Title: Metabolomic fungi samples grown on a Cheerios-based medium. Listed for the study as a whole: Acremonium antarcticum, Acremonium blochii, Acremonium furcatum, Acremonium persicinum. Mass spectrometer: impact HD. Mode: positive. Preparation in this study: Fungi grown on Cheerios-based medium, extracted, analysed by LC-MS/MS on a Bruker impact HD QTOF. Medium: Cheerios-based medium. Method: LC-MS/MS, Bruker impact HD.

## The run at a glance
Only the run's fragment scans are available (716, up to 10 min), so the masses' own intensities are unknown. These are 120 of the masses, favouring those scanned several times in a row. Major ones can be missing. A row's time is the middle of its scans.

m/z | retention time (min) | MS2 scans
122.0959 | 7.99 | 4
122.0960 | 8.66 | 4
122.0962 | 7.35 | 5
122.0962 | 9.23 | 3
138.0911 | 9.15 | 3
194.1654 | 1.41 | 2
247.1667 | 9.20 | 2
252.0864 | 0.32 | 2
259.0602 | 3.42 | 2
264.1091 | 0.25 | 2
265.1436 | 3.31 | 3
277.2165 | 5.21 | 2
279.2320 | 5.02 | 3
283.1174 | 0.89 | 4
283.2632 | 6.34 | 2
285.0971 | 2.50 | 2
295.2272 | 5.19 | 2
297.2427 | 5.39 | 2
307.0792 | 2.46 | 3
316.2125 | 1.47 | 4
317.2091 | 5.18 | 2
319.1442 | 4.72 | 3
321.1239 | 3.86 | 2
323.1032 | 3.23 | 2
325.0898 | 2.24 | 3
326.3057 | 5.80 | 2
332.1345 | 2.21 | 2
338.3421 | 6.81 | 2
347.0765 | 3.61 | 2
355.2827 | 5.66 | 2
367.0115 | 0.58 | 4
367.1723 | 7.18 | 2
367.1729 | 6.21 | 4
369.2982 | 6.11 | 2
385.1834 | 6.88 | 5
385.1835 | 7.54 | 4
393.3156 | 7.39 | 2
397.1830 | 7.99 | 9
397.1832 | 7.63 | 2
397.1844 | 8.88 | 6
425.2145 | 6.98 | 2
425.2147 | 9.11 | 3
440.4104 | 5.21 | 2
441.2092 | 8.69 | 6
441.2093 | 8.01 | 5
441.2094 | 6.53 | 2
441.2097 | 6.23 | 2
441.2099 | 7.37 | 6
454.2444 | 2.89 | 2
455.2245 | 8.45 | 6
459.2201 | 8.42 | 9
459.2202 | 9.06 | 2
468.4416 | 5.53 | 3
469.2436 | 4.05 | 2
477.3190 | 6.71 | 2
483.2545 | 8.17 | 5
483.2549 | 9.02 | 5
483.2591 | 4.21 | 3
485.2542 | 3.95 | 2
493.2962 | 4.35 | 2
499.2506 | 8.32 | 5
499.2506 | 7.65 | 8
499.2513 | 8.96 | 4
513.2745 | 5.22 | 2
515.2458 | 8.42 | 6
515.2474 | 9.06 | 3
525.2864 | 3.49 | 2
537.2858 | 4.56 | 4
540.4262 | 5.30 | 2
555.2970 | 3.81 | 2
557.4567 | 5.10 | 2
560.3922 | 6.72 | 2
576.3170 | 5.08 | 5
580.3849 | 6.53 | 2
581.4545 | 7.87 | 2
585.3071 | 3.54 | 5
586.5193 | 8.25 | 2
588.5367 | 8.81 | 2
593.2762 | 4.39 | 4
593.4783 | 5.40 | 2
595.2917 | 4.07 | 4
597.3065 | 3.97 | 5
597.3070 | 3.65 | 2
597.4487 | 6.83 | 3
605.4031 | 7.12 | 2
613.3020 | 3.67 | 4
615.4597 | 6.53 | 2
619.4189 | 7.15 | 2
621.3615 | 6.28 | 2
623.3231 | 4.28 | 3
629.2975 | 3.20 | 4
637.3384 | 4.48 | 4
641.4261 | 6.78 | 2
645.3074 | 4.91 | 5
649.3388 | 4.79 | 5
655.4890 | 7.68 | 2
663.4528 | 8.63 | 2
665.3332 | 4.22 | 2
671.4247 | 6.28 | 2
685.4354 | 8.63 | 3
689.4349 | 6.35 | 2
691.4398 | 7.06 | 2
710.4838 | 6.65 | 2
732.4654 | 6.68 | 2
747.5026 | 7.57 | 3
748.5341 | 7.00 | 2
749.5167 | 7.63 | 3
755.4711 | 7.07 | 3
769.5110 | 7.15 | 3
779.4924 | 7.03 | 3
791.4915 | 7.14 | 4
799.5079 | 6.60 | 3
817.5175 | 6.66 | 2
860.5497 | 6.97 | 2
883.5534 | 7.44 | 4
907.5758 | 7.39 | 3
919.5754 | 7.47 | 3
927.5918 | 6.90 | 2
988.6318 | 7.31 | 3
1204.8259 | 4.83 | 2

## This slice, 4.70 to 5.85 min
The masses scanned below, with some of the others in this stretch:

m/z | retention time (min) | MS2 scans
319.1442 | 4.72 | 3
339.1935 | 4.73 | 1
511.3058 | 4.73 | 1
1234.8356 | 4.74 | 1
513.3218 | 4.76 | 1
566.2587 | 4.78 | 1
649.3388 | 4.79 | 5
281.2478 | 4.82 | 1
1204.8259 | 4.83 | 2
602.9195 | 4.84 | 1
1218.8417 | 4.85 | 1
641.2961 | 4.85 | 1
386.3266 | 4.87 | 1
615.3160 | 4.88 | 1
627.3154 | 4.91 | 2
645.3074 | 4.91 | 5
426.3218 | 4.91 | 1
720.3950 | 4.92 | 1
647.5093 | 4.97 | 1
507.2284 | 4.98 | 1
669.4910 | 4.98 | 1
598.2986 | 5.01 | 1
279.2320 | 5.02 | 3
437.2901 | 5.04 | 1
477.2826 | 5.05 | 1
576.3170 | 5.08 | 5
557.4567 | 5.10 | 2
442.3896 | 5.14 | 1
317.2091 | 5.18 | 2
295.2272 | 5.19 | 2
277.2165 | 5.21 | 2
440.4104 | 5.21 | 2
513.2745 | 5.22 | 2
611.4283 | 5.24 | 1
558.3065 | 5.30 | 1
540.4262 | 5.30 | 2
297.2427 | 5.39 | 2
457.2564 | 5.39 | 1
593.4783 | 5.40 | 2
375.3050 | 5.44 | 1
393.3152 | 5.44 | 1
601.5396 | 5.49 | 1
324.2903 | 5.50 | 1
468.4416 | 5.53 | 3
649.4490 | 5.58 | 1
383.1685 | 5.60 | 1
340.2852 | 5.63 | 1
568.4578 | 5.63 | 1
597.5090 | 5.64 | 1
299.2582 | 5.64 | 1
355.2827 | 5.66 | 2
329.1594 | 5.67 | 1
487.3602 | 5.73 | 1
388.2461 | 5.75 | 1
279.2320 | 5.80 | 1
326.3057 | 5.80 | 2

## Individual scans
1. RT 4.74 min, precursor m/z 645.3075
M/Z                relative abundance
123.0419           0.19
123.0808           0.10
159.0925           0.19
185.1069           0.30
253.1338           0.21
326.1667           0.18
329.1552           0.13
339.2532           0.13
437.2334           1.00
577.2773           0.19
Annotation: By mass alone: 123.0808 C8H11O+. Formula: undetermined. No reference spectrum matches.

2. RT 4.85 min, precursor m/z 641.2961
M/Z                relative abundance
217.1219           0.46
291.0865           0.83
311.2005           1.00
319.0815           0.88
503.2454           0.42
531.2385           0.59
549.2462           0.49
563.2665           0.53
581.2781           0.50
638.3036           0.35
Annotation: Formula: undetermined. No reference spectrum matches.

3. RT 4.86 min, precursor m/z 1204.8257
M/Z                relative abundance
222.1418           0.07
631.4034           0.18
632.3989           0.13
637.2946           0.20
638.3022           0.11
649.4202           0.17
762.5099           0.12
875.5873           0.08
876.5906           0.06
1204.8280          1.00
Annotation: Best ion formula, uncertain: C61H110N11O13+.

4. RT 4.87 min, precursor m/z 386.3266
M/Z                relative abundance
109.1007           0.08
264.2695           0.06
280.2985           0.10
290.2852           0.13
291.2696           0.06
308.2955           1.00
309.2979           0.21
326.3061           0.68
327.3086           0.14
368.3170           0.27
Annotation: Fragments: 326.3061 C20H40NO2+, 308.2955 C20H38NO+. Ion formula C22H44NO4+; adduct and structure open.

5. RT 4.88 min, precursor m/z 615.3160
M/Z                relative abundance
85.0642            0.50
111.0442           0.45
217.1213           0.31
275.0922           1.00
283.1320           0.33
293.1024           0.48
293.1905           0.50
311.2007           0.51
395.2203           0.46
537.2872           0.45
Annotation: By mass alone: 111.0442 C6H7O2+. Formula: undetermined. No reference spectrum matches.

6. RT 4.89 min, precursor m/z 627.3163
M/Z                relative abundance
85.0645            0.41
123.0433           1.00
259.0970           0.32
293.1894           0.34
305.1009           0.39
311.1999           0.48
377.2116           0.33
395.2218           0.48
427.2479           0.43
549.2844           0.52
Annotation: By mass alone: 85.0645 C5H9O+. Formula: undetermined. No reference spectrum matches.

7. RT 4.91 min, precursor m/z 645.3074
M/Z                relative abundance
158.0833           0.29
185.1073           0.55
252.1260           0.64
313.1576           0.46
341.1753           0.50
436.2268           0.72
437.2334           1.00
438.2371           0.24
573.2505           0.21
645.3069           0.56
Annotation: Formula candidates: C39H41N4O5+, score 0.09. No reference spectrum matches.

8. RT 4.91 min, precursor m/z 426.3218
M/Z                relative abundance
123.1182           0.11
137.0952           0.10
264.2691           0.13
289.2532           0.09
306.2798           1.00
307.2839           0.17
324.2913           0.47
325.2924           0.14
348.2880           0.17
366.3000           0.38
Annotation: Fragment formulas: 366.3000 C22H40NO3+, 306.2798 C20H36NO+, 289.2532 C20H33O+, 264.2691 C18H34N+, 137.0952 C9H13O+. C24H44NO5+; most likely C24H43NO5 as [M+H]+. No structure assigned.
Ranked candidates for C24H43NO5 [M+H]+:
N,O,O-Triacetylsphingosine, CCCCCCCCCCCCCC=CC(OC(C)=O)C(COC(C)=O)NC(C)=O (0.44)
(3-acetyl-4-amino-5-hydroxy-2-oxoicos-6-en-3-yl) acetate, CCCCCCCCCCCCCC=CC(O)C(N)C(OC(C)=O)(C(C)=O)C(C)=O (0.04)
not listed (0.52)

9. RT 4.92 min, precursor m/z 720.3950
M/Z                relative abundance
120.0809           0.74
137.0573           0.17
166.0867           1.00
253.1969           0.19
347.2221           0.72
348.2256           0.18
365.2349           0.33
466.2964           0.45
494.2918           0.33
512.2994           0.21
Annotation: By mass alone: 166.0867 C9H12NO2+, 120.0809 C8H10N+. Possible markers: 120.0809 (phenylalanine immonium). Formula: undetermined. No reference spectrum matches.

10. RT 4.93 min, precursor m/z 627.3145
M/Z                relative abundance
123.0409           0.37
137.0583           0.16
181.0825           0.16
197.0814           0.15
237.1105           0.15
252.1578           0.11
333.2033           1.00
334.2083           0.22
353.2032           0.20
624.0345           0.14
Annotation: Peaks explained: 333.2033 C18H30NaO4+, 197.0814 C10H13O4+, 181.0825 C8H14NaO3+. Best ion formula, uncertain: C33H48NaO10+.

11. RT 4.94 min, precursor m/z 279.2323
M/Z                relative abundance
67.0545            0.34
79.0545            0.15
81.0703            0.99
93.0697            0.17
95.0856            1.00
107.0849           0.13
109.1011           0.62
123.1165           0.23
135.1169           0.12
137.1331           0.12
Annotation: Assigned ions: 123.1165 C9H15+, 109.1011 C8H13+, 95.0856 C7H11+, 93.0697 C7H9+, 81.0703 C6H9+, 67.0545 C5H7+. Likely the lipid FA 18:3 (C18H30O2, [M+H]+).

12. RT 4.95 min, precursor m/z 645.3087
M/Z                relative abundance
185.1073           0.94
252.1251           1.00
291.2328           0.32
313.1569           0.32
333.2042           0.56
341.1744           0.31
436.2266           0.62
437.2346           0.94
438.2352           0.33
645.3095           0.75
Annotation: Formula: undetermined. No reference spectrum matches.

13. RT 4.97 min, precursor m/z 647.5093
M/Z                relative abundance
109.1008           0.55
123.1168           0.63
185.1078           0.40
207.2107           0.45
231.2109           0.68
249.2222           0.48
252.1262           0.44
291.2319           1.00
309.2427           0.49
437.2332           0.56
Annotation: By mass alone: 123.1168 C9H15+, 109.1008 C8H13+. Formula: undetermined. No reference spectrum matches.

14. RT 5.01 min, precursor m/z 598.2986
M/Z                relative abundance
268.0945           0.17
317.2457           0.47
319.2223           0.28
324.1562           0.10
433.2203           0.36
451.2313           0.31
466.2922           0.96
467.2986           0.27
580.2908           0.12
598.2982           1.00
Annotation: [M+Na]+ of C31H45NO9, probably Viridiofungin B, CCCCCCCC(=O)CCCCCCC=CC(C(=O)NC(Cc1ccccc1)C(=O)O)C(O)(CC(=O)O)C(=O)O.
Ranked candidates for C31H45NO9 [M+Na]+:
Viridiofungin B, CCCCCCCC(=O)CCCCCCC=CC(C(=O)NC(Cc1ccccc1)C(=O)O)C(O)(CC(=O)O)C(=O)O (0.71)
not listed (0.29)

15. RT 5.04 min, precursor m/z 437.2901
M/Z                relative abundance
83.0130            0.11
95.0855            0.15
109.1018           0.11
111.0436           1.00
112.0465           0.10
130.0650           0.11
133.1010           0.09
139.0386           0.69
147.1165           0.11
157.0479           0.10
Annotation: Fragments: 147.1165 C11H15+, 139.0386 C7H7O3+, 111.0436 C6H7O2+, 109.1018 C8H13+, 95.0855 C7H11+, 83.0130 C4H3O2+. C25H41O6+; most likely C25H40O6 as [M+H]+. No structure assigned.

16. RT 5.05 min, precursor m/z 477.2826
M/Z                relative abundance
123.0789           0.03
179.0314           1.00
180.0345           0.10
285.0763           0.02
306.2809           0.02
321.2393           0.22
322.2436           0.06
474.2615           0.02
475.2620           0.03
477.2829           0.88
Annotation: C25H42NaO7+; most likely C25H42O7 as [M+Na]+. No structure assigned.

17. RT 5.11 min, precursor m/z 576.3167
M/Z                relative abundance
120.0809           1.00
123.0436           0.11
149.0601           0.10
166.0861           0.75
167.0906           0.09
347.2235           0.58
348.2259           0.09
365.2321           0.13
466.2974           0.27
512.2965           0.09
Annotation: Appears at about the same time as scan 14, and together they fit one molecule, C31H45NO9, as [M+Na]+ there and [M+H]+ here. Fragment formulas: 365.2321 C21H33O5+, 166.0861 C9H12NO2+, 149.0601 C9H9O2+, 120.0809 C8H10N+. [M+H]+ of C31H45NO9, probably Viridiofungin B, CCCCCCCC(=O)CCCCCCC=CC(C(=O)NC(Cc1ccccc1)C(=O)O)C(O)(CC(=O)O)C(=O)O. Class: Carboxylic acids and derivatives.
Ranked candidates for C31H45NO9 [M+H]+:
Viridiofungin B, CCCCCCCC(=O)CCCCCCC=CC(C(=O)NC(Cc1ccccc1)C(=O)O)C(O)(CC(=O)O)C(=O)O (0.73)
not listed (0.27)

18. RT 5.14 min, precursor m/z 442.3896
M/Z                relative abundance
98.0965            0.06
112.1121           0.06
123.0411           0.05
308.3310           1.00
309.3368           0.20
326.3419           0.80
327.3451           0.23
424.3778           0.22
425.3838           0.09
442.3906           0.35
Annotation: Fragments: 424.3778 C26H50NO3+, 326.3419 C21H44NO+, 308.3310 C21H42N+, 112.1121 C7H14N+, 98.0965 C6H12N+. Ion formula C26H52NO4+; adduct and structure open.

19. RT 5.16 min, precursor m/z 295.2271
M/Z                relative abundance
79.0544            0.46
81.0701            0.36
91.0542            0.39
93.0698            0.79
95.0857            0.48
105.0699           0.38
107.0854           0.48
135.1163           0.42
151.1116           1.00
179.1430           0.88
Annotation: Fragments: 179.1430 C12H19O+, 151.1116 C10H15O+. Ion formula C18H31O3+; adduct and structure open.

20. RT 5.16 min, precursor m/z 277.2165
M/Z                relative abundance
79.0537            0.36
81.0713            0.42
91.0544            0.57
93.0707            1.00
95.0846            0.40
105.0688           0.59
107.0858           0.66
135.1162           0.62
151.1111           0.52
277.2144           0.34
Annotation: Assigned ions: 135.1162 C10H15+, 107.0858 C8H11+, 105.0688 C8H9+, 93.0707 C7H9+. Ion formula C18H29O2+; adduct and structure open.

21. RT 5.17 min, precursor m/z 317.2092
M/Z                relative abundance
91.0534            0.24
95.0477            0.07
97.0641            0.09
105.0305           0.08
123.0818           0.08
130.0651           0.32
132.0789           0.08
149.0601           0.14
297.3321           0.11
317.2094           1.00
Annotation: Ion formula C18H30NaO3+; adduct and structure open. Another ion of the same compound would help confirm this.

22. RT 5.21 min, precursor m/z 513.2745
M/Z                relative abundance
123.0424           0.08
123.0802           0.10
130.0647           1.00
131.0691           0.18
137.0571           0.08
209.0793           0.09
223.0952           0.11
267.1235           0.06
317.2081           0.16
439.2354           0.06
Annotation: By mass alone: 130.0647 C9H8N+, 123.0802 C8H11O+. Possible markers: 130.0647 (indole methylene). Formula: undetermined. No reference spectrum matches.

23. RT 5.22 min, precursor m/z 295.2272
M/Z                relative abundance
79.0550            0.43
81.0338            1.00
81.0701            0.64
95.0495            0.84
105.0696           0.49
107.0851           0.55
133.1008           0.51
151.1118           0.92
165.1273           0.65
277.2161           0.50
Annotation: Neutral losses: H2O to 277.2161. Peaks explained: 151.1118 C10H15O+, 81.0338 C5H5O+. Likely the lipid FA 18:3;O (C18H30O3, [M+H]+).

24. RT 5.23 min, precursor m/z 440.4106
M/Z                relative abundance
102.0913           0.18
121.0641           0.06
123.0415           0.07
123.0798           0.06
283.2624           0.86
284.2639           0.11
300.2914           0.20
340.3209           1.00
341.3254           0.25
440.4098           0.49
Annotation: Best ion formula, uncertain: C27H54NO3+. This scan alone may not settle the call.

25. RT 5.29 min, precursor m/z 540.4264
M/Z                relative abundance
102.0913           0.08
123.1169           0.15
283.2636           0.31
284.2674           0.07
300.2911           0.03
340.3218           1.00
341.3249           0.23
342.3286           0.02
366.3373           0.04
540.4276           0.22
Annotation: Peaks explained: 340.3218 C21H42NO2+, 283.2636 C18H35O2+, 123.1169 C9H15+, 102.0913 C5H12NO+. C31H58NO6+; most likely C31H57NO6 as [M+H]+. No structure assigned. Class: Fatty Acyls.
Ranked candidates for C31H57NO6 [M+H]+:
CCCCCCCCCCCCCCCC(=O)OCCN1C(C)(C)CC(OC(=O)CCC(=O)O)CC1(C)C (in silico) (0.23)
not listed (0.77)

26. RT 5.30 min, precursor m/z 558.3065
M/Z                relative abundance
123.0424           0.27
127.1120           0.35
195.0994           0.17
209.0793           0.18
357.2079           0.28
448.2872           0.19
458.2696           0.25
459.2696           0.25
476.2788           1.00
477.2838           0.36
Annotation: By mass alone: 127.1120 C8H15O+. Formula: undetermined. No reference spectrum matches.

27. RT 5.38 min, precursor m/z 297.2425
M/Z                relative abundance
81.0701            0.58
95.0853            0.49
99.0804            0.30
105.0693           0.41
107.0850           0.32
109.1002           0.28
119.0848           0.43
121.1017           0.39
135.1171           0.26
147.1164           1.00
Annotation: Fragments: 147.1164 C11H15+, 121.1017 C9H13+, 119.0848 C9H11+, 105.0693 C8H9+, 95.0853 C7H11+, 81.0701 C6H9+. Ion formula C18H33O3+; adduct and structure open.

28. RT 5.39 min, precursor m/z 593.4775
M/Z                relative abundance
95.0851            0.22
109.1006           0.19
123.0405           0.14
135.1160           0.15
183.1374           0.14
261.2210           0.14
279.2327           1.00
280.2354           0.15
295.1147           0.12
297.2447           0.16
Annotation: Peaks explained: 261.2210 C18H29O+, 183.1374 C11H19O2+, 135.1160 C10H15+, 109.1006 C8H13+, 95.0851 C7H11+. Best ion formula, uncertain: C36H65O6+.

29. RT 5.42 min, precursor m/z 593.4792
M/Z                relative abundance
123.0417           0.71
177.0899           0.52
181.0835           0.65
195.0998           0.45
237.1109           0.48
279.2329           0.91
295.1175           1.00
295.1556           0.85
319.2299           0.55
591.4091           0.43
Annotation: Best ion formula, uncertain: C36H65O6+. This scan alone may not settle the call.

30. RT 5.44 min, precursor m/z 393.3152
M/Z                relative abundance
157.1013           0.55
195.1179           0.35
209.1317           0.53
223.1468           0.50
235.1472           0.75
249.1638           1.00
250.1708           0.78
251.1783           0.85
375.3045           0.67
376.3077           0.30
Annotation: Fragment formulas: 251.1783 C19H23+, 249.1638 C19H21+, 235.1472 C18H19+. Best ion formula, uncertain: C28H41O+.

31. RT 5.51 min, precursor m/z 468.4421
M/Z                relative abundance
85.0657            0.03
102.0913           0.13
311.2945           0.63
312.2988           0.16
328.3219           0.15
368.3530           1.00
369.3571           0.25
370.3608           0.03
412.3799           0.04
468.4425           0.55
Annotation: Fragment formulas: 368.3530 C23H46NO2+, 328.3219 C20H42NO2+, 311.2945 C20H39O2+, 102.0913 C5H12NO+. [M+H]+ of C29H57NO3; a weak lead is CCCCCCCCCCCCCCCCCC(=O)OCCN1C(C)(C)CC(O)CC1(C)C or something close to it. Class: Fatty Acyls.

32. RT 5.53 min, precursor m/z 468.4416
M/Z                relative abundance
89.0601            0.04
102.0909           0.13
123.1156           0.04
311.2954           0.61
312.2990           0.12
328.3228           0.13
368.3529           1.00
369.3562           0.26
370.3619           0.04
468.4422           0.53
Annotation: Fragment formulas: 368.3529 C23H46NO2+, 102.0909 C5H12NO+. [M+H]+ of C29H57NO3; a weak lead is CCCCCCCCCCCCCCCCCC(=O)OCCN1C(C)(C)CC(O)CC1(C)C or something close to it.

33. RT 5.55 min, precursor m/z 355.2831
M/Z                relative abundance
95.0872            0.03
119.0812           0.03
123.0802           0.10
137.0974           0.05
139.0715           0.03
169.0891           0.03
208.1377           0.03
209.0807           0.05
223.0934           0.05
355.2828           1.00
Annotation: Best ion formula, uncertain: C21H39O4+. This scan alone may not settle the call.

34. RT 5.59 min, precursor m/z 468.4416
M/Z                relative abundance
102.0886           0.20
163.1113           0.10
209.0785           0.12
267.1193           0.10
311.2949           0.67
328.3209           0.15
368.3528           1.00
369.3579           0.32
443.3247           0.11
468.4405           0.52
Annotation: Assigned product ions: 368.3528 C23H46NO2+, 311.2949 C20H39O2+. Ion formula C29H58NO3+; adduct and structure open.
Ranked candidates for C29H57NO3 [M+H]+:
CCCCCCCCCCCCCCCCCC(=O)OCCN1C(C)(C)CC(O)CC1(C)C (0.14)
not listed (0.86)

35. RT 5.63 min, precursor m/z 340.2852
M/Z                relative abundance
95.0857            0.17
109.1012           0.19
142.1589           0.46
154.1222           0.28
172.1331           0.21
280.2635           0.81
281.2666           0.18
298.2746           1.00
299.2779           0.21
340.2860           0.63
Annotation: Peaks explained: 298.2746 C18H36NO2+, 280.2635 C18H34NO+, 154.1222 C9H16NO+, 142.1589 C9H20N+. C20H38NO3+; most likely C20H37NO3 as [M+H]+. No structure assigned. Class: Fatty Acyls.

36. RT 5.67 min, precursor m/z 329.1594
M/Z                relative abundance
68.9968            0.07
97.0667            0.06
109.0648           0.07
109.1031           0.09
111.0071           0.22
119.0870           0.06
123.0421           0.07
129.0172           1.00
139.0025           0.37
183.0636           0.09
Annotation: Fragments: 129.0172 C5H5O4+, 111.0071 C5H3O3+. Best ion formula, uncertain: C16H25O7+.

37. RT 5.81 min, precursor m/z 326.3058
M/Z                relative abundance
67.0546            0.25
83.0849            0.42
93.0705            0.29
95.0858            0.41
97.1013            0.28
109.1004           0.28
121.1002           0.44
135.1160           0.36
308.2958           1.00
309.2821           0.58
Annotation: Neutral losses: H2O to 308.2958. Peaks explained: 135.1160 C10H15+, 121.1002 C9H13+, 95.0858 C7H11+, 83.0849 C6H11+. Ion formula C20H40NO2+; adduct and structure open. Class: Organonitrogen compounds.

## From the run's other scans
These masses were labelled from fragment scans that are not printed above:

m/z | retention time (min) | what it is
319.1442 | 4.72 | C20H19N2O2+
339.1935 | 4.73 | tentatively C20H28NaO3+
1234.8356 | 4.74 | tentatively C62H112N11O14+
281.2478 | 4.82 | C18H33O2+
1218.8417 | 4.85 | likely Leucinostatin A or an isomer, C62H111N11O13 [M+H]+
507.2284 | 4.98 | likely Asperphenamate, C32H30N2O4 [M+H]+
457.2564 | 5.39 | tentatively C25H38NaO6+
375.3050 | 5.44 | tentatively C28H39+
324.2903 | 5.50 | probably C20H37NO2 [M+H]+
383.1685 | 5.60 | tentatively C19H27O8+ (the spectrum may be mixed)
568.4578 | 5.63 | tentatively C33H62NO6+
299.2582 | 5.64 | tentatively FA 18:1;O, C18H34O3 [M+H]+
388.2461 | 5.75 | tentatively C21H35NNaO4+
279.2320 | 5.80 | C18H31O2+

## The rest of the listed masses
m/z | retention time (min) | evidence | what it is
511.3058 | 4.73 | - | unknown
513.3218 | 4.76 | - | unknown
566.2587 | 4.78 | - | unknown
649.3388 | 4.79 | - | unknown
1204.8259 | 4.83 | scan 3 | tentatively C61H110N11O13+
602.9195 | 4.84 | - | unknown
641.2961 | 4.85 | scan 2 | unknown
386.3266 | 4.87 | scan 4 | C22H44NO4+
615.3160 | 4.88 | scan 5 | unknown
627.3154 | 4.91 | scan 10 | tentatively C33H48NaO10+
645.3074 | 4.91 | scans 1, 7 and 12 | unknown
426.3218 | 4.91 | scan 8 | probably C24H43NO5 [M+H]+
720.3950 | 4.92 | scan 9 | unknown
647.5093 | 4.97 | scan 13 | unknown
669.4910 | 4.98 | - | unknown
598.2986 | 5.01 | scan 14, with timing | probably [M+Na]+ of the molecule that gives 576.3170 (likely Viridiofungin B)
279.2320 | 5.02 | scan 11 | likely FA 18:3, C18H30O2 [M+H]+
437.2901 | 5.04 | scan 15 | probably C25H40O6 [M+H]+
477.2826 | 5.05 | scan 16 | probably C25H42O7 [M+Na]+
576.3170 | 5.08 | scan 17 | likely Viridiofungin B, C31H45NO9 [M+H]+
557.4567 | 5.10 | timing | probably [2M+H]+ of the molecule that gives 279.2320 (likely FA 18:3)
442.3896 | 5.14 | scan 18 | C26H52NO4+
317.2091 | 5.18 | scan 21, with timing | probably [M+Na]+ of the molecule that gives 295.2272 (likely FA 18:3;O)
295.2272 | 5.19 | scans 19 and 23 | likely FA 18:3;O, C18H30O3 [M+H]+
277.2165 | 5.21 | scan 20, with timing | probably [M+H-H2O]+ of the molecule that gives 295.2272 (likely FA 18:3;O)
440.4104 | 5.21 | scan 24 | tentatively C27H54NO3+
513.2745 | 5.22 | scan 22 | unknown
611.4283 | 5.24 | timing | probably [2M+Na]+ of the molecule that gives 295.2272 (likely FA 18:3;O)
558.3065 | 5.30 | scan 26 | unknown
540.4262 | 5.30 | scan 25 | probably C31H57NO6 [M+H]+
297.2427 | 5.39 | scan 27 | C18H33O3+
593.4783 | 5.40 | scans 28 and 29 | tentatively C36H65O6+
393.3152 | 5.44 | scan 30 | tentatively C28H41O+
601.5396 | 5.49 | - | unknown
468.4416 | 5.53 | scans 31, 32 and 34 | tentatively CCCCCCCCCCCCCCCCCC(=O)OCCN1C(C)(C)CC(O)CC1(C)C or an isomer, C29H57NO3 [M+H]+, usually a lab contaminant
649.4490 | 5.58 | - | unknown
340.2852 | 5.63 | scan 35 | probably C20H37NO3 [M+H]+
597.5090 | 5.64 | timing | probably [2M+H]+ of the molecule that gives 299.2582 (tentatively FA 18:1;O)
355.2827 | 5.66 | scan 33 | tentatively C21H39O4+
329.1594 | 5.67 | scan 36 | tentatively C16H25O7+
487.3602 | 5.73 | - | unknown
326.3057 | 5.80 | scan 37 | C20H40NO2+

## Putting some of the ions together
- At 5.02 min, 2 masses probably come from one molecule, likely FA 18:3 (C18H30O2): 279.2320 [M+H]+ and 557.4567 [2M+H]+.
- At 5.08 min, 2 masses probably come from one molecule, likely Viridiofungin B (C31H45NO9): 576.3170 [M+H]+ and 598.2986 [M+Na]+.
- At 5.19 min, 4 masses probably come from one molecule, likely FA 18:3;O (C18H30O3): 295.2272 [M+H]+, 317.2091 [M+Na]+, 277.2165 [M+H-H2O]+ and 611.4283 [2M+Na]+.
- At 5.64 min, 2 masses probably come from one molecule, tentatively FA 18:1;O (C18H34O3): 299.2582 [M+H]+ and 597.5090 [2M+H]+.